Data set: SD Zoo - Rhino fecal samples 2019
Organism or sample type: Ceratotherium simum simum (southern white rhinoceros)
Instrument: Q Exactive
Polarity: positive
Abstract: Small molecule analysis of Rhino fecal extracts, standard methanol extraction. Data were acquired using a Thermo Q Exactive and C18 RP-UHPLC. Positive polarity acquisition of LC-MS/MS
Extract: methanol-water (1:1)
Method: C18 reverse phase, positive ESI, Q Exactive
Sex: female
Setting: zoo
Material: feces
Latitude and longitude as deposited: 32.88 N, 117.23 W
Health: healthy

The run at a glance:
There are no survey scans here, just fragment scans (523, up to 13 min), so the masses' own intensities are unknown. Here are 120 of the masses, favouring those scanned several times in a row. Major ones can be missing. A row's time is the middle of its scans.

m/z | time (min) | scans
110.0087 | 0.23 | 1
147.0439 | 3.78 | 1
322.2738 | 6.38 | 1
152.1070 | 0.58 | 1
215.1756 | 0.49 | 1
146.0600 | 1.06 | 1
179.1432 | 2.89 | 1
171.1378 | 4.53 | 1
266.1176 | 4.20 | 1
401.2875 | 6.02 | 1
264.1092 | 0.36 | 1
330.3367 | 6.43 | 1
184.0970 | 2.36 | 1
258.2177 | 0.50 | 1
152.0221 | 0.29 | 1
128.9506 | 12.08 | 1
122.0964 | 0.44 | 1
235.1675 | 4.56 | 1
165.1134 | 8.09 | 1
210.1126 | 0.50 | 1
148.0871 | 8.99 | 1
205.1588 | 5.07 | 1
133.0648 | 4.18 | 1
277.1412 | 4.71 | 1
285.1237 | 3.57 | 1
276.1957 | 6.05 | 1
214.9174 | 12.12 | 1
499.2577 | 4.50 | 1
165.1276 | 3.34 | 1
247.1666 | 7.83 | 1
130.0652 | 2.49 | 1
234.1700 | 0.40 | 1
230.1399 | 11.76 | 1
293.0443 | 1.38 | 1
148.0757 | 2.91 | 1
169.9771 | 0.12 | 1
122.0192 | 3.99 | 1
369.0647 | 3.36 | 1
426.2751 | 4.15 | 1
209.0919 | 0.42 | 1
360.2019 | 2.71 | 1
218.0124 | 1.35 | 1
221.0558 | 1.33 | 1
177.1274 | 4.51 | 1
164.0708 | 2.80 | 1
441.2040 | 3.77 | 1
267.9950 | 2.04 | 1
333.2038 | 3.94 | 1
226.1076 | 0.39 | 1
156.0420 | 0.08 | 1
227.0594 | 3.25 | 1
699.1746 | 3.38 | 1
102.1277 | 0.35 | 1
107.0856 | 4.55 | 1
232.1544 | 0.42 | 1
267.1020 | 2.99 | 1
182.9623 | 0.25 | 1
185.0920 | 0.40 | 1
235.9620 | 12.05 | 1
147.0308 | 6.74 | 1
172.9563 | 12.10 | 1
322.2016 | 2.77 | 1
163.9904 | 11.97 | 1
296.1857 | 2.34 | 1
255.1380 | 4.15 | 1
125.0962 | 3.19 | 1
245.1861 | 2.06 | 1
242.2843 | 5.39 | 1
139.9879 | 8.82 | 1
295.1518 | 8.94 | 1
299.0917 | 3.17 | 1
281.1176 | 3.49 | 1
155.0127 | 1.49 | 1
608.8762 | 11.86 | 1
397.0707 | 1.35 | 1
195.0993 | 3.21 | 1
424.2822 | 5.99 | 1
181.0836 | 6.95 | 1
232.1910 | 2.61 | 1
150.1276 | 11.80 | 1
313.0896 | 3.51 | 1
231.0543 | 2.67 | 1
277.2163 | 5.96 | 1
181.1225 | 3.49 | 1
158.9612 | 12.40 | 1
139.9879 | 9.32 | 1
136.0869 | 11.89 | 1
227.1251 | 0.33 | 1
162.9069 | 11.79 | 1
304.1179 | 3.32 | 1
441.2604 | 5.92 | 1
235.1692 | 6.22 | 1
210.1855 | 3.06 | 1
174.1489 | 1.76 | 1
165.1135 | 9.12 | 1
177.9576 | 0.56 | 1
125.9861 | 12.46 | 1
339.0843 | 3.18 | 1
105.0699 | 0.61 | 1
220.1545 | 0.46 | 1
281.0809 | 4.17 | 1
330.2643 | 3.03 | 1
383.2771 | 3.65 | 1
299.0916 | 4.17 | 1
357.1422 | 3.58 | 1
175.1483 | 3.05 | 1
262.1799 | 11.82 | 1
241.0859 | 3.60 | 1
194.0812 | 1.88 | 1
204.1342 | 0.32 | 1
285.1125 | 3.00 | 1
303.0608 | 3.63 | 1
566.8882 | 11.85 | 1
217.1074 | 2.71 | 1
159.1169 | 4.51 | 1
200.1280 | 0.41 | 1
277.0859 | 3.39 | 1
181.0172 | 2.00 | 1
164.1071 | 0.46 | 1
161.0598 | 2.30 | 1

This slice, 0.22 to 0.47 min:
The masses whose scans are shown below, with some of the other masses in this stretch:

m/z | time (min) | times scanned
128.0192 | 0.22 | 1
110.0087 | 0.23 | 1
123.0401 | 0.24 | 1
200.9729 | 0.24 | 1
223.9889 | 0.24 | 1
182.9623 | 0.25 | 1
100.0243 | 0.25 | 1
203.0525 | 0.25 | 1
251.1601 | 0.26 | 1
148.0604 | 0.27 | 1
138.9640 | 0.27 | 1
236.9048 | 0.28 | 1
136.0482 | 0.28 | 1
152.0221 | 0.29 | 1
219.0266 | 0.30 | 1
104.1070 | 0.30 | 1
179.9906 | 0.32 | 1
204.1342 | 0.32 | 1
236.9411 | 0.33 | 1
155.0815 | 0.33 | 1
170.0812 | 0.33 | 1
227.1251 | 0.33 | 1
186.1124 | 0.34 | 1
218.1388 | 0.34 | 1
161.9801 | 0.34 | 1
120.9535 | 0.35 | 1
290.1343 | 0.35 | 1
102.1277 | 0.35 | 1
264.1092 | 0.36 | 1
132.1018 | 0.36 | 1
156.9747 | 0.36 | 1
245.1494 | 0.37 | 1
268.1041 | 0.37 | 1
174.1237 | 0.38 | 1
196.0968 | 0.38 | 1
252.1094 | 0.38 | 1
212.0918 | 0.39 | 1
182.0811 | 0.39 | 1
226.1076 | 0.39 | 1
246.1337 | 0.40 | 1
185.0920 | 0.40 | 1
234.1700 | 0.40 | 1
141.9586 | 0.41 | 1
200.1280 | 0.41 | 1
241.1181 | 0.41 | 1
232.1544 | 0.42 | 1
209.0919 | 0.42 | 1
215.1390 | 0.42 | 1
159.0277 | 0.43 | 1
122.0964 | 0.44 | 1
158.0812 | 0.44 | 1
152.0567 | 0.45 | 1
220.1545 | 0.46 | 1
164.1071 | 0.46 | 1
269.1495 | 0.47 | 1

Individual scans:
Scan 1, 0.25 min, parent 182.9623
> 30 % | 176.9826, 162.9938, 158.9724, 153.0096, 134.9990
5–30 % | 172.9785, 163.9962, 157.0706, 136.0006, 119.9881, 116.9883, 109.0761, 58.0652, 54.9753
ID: No confident formula. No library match.

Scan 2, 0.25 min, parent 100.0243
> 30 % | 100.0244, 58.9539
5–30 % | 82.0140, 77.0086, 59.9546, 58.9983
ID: Probably not a sample metabolite as such: magnesium adduct ion, MgC2H6NO2+.

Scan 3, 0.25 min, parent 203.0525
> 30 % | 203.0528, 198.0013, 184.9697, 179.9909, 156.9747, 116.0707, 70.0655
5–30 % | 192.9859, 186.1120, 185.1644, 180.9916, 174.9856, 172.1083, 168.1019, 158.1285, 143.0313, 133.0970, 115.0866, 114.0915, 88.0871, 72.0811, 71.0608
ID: Mass differences fit C2H4O2 to 143.0313. Small ions: 71.0608 C3H7N2+. No confident formula. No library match.

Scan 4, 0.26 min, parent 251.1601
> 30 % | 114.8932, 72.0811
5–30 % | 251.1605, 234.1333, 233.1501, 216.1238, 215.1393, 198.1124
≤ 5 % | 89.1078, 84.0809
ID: C10H23N2O5+; most likely C10H22N2O5 as [M+H]+. No structure assigned.

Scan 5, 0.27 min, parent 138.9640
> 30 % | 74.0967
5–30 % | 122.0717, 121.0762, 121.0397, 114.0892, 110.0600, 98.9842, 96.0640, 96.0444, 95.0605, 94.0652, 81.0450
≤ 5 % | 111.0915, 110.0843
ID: No confident formula. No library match.

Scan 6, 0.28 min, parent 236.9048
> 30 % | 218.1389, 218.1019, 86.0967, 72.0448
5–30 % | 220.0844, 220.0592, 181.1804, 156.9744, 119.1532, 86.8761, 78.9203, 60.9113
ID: No confident formula. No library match.

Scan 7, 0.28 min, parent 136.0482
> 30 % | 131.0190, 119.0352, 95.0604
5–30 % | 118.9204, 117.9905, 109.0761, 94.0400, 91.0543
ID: Ion formula probably C4H7N3NaO+. Another ion of the same compound would help confirm this.

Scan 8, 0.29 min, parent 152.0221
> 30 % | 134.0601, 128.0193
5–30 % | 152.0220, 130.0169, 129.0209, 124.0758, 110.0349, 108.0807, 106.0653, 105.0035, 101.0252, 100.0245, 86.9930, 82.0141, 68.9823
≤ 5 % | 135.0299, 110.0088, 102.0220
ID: Ion formula probably C4H7KN3O+. Another ion of the same compound would help confirm this.

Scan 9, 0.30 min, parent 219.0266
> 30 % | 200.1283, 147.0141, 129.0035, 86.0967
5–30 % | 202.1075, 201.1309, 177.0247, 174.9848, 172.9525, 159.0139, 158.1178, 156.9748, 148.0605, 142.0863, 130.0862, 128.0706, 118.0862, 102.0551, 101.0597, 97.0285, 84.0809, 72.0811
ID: Small ions: 102.0551 C4H8NO2+, 97.0285 C5H5O2+. No confident formula. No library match.

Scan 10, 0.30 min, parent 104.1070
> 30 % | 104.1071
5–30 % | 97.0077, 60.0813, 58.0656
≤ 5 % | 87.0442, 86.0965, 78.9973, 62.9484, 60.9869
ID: Best structure, with high confidence: Choline, C[N+](C)(C)CCO (C5H14NO, [M]+).
Annotated peaks:
m/z 104.1071 C5H14NO+ (precursor)
m/z 86.0965 C5H12N+ (loss of H2O)
m/z 60.0813 C3H10N+ protonated trimethylamine
m/z 58.0656 C3H8N+ dimethyliminium
Structure candidates for C5H14NO [M]+, most likely first:
0.92 Choline, C[N+](C)(C)CCO
0.08 something else

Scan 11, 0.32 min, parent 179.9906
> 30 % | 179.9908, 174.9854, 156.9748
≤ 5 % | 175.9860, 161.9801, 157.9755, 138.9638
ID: Likely inorganic or metal-containing ion.

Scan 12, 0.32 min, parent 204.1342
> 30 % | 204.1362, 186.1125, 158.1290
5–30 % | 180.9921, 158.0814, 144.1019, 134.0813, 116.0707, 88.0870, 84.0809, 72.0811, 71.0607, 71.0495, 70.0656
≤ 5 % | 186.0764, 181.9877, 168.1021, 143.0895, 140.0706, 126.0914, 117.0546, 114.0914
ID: Mass differences fit CH2O2 to 158.1290. Small ions: 158.1290 C7H16N3O+, 158.0814 C7H12NO3+, 144.1019 C7H14NO2+, 134.0813 C5H12NO3+, 126.0914 C7H12NO+, 117.0546 C5H9O3+, 116.0707 C5H10NO2+, 114.0914 C6H12NO+, 88.0870 C3H10N3+, 84.0809 C5H10N+, 72.0811 C4H10N+, 71.0607 C3H7N2+, 71.0495 C4H7O+, 70.0656 C4H8N+. No confident formula. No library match.

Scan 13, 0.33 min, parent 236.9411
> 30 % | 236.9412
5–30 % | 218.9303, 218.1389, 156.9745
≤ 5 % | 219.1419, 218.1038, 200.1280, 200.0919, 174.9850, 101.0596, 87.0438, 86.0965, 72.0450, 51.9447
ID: Likely inorganic or metal-containing ion. A better scan would help confirm this.

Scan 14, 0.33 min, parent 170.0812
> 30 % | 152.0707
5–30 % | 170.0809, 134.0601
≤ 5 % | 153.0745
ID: Likely pyridoxine, Cc1ncc(CO)c(CO)c1O (C8H11NO3, [M+H]+).
Annotated peaks:
m/z 170.0809 C8H12NO3+ (precursor)
m/z 152.0707 C8H10NO2+ (loss of H2O)
m/z 134.0601 C8H8NO+ (loss of 2 H2O)
Structure candidates for C8H11NO3 [M+H]+, most likely first:
0.80 pyridoxine, Cc1ncc(CO)c(CO)c1O
0.20 something else

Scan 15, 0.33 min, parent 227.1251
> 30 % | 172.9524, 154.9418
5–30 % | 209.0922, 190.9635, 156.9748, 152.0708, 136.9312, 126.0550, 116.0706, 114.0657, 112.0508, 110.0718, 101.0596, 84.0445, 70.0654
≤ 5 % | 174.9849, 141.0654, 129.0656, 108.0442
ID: Ion formula probably C8H15N6O2+. Another ion of the same compound would help confirm this. Much of the strong signal is not assigned to this ion.

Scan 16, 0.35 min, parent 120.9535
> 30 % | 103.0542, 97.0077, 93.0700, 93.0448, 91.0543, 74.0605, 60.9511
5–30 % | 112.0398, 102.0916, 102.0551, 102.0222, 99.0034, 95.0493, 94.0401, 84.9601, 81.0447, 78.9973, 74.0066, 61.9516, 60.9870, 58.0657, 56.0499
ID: No confident formula. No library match.

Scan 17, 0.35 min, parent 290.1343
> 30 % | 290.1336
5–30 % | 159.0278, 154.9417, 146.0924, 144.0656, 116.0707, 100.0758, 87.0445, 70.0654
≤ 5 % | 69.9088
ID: Small ions: 146.0924 C5H12N3O2+, 144.0656 C6H10NO3+, 116.0707 C5H10NO2+, 100.0758 C5H10NO+, 87.0445 C4H7O2+, 70.0654 C4H8N+. No confident formula. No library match.

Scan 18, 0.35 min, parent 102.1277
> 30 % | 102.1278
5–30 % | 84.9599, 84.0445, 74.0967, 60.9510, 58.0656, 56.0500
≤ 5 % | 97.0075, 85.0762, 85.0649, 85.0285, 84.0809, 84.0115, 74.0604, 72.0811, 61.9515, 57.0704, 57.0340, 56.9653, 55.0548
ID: C6H16N+; most likely C6H15N as [M+H]+. No structure assigned.

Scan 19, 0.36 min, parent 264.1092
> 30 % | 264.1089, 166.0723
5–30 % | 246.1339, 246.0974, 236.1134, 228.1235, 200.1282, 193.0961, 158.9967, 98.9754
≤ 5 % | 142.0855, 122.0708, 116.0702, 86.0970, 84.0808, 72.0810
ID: Ion formula probably C11H14N5O3+.
Annotated peaks:
m/z 264.1089 C11H14N5O3+ (precursor)
m/z 236.1134 C10H14N5O2+ (loss of CO)
m/z 166.0723 C6H8N5O+ (loss of C5H6O2)
m/z 142.0855 C7H12NO2+ (loss of C4H2N4O)
m/z 122.0708 C6H8N3+ (loss of C5H6N2O3)
m/z 116.0702 C5H10NO2+ (loss of C6H4N4O)
m/z 84.0808 C5H10N+ (loss of C6H4N4O3)
m/z 72.0810 C4H10N+ (loss of C7H4N4O3)

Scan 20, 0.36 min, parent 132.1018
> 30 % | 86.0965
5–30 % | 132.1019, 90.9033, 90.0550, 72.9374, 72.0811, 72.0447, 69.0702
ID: C6H14NO2+; most likely C6H13NO2 as [M+H]+. No structure assigned.
Annotated peaks:
m/z 132.1019 C6H14NO2+ (precursor)
m/z 90.0550 C3H8NO2+ (loss of C3H6)
m/z 86.0965 C5H12N+ (loss of CH2O2)
m/z 72.0811 C4H10N+ (loss of C2H4O2)
m/z 72.0447 C3H6NO+ (loss of C3H8O)
m/z 69.0702 C5H9+ (loss of CH5NO2)
Structure candidates for C6H13NO2 [M+H]+, most likely first:
0.29 Leucine, CC(C)CC(N)C(=O)O
0.13 Isoleucine, CCC(C)C(N)C(=O)O
0.03 Norleucine, CCCCC(N)C(=O)O
0.55 something else

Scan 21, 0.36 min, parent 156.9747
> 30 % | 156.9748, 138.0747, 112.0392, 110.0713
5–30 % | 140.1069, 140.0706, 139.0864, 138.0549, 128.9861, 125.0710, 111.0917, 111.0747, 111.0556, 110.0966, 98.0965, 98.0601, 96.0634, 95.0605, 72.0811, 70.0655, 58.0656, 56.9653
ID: No confident formula. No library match.

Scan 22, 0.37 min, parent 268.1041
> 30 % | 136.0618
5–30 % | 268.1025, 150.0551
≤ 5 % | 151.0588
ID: Likely Adenosine, Nc1ncnc2c1ncn2C1OC(CO)C(O)C1O (C10H13N5O4, [M+H]+).
Annotated peaks:
m/z 268.1025 C10H14N5O4+ (precursor)
m/z 150.0551 C8H8NO2+ (loss of C2H6N4O2)
m/z 136.0618 C5H6N5+ protonated adenine
Structure candidates for C10H13N5O4 [M+H]+, most likely first:
0.76 Adenosine, Nc1ncnc2c1ncn2C1OC(CO)C(O)C1O
0.24 something else

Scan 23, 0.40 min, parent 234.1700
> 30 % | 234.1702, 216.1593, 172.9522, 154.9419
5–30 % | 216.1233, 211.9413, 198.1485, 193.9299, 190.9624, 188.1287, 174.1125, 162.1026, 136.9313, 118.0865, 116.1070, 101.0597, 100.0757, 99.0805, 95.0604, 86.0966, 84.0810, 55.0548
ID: C11H24NO4+; most likely C11H23NO4 as [M+H]+. No structure assigned.
Annotated peaks:
m/z 234.1702 C11H24NO4+ (precursor)
m/z 216.1593 C11H22NO3+ (loss of H2O)
m/z 198.1485 C11H20NO2+ (loss of 2 H2O)
m/z 188.1287 C9H18NO3+ (loss of C2H6O)
m/z 174.1125 C8H16NO3+ (loss of C3H8O)
m/z 118.0865 C5H12NO2+ (loss of C6H12O2)
m/z 116.1070 C6H14NO+ (loss of C5H10O3)
m/z 101.0597 C5H9O2+ (loss of C6H15NO2)
m/z 100.0757 C5H10NO+ (loss of C6H14O3)
m/z 99.0805 C6H11O+ (loss of C5H13NO3)
m/z 86.0966 C5H12N+ (loss of C6H12O4)
m/z 84.0810 C5H10N+ (loss of C6H14O4)
m/z 55.0548 C4H7+ (loss of C7H17NO4)

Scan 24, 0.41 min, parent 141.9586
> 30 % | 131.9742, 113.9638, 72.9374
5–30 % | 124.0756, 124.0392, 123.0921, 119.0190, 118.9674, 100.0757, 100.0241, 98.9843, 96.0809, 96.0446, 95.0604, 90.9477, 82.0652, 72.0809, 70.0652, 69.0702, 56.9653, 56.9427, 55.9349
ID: Probably not a sample metabolite as such: iron adduct ion, FeC3H4NO2+.

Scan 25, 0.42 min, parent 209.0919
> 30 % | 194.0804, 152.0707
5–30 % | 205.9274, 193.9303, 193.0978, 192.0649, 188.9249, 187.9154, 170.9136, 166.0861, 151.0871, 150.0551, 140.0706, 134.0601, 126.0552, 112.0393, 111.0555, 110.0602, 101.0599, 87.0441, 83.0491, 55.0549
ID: Ion formula probably C10H13N2O3+.
Annotated peaks:
m/z 192.0649 C10H10NO3+ (loss of NH3)
m/z 166.0861 C9H12NO2+ (loss of HNCO)
m/z 152.0707 C8H10NO2+ (loss of C2H3NO)
m/z 151.0871 C8H11N2O+ (loss of C2H2O2)
m/z 150.0551 C8H8NO2+ (loss of C2H5NO)
m/z 140.0706 C7H10NO2+ (loss of C3H3NO)
m/z 134.0601 C8H8NO+ (loss of C2H5NO2)
m/z 126.0552 C6H8NO2+ (loss of C4H5NO)
m/z 112.0393 C5H6NO2+ (loss of C5H7NO)
m/z 111.0555 C5H7N2O+ (loss of C5H6O2)
m/z 110.0602 C6H8NO+ (loss of C4H5NO2)
m/z 101.0599 C5H9O2+ (loss of C5H4N2O)
m/z 87.0441 C4H7O2+ (loss of C6H6N2O)
m/z 83.0491 C5H7O+ (loss of C5H6N2O2)
m/z 55.0549 C4H7+ (loss of C6H6N2O3)

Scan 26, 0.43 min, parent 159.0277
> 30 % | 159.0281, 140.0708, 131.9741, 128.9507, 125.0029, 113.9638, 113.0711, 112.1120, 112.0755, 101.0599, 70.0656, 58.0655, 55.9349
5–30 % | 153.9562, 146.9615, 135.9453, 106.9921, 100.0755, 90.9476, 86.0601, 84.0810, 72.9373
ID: No confident formula. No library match.

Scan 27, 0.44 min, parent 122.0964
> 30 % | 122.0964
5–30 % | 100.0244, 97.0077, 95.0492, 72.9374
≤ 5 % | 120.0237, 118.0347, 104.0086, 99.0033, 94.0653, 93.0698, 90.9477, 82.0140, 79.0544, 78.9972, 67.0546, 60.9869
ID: The ion is C8H12N+. A better scan would help confirm this.

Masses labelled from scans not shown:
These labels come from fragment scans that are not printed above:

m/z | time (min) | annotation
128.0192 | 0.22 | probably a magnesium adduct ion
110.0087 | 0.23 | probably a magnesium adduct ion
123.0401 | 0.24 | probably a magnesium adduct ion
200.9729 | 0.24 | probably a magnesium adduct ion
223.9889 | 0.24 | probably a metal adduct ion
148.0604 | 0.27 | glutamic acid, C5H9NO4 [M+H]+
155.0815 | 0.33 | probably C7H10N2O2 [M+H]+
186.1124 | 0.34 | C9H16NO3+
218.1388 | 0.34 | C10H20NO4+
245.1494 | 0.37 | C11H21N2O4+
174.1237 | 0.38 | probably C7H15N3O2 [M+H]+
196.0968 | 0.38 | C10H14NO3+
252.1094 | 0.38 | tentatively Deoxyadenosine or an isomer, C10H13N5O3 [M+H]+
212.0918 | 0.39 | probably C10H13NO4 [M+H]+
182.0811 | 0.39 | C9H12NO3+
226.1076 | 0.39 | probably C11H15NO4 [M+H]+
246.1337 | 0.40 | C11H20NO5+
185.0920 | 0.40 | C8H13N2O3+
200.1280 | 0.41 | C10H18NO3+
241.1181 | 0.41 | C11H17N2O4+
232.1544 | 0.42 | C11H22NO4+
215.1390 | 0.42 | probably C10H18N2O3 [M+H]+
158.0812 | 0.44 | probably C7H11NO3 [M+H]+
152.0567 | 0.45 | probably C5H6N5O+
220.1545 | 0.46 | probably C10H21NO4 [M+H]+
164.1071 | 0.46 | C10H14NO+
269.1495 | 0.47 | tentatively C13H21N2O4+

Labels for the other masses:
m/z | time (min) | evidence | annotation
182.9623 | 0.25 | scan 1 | not assigned
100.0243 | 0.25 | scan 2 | probably a magnesium adduct ion
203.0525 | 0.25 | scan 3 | not assigned
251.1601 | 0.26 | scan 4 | probably C10H22N2O5 [M+H]+
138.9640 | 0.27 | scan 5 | not assigned
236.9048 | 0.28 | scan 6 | not assigned
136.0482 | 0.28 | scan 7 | tentatively C4H7N3NaO+
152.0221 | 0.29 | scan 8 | tentatively C4H7KN3O+
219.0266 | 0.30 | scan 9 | not assigned
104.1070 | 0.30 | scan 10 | Choline, C5H14NO [M]+
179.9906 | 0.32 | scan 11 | probably an inorganic or metal-containing ion
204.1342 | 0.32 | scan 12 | not assigned
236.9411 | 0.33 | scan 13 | probably an inorganic or metal-containing ion
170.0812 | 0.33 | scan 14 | likely pyridoxine, C8H11NO3 [M+H]+
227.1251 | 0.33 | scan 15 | tentatively C8H15N6O2+ (the spectrum may be mixed)
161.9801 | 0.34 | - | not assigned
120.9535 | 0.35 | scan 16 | not assigned
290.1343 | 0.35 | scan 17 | not assigned
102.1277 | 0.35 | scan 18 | probably C6H15N [M+H]+
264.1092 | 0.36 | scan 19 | tentatively C11H14N5O3+
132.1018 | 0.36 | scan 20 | probably C6H13NO2 [M+H]+
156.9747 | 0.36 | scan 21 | not assigned
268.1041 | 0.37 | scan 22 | likely Adenosine, C10H13N5O4 [M+H]+
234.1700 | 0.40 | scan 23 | probably C11H23NO4 [M+H]+
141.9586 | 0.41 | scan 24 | probably an iron adduct ion
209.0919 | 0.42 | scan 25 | tentatively C10H13N2O3+
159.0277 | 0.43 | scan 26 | not assigned
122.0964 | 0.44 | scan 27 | probably C8H12N+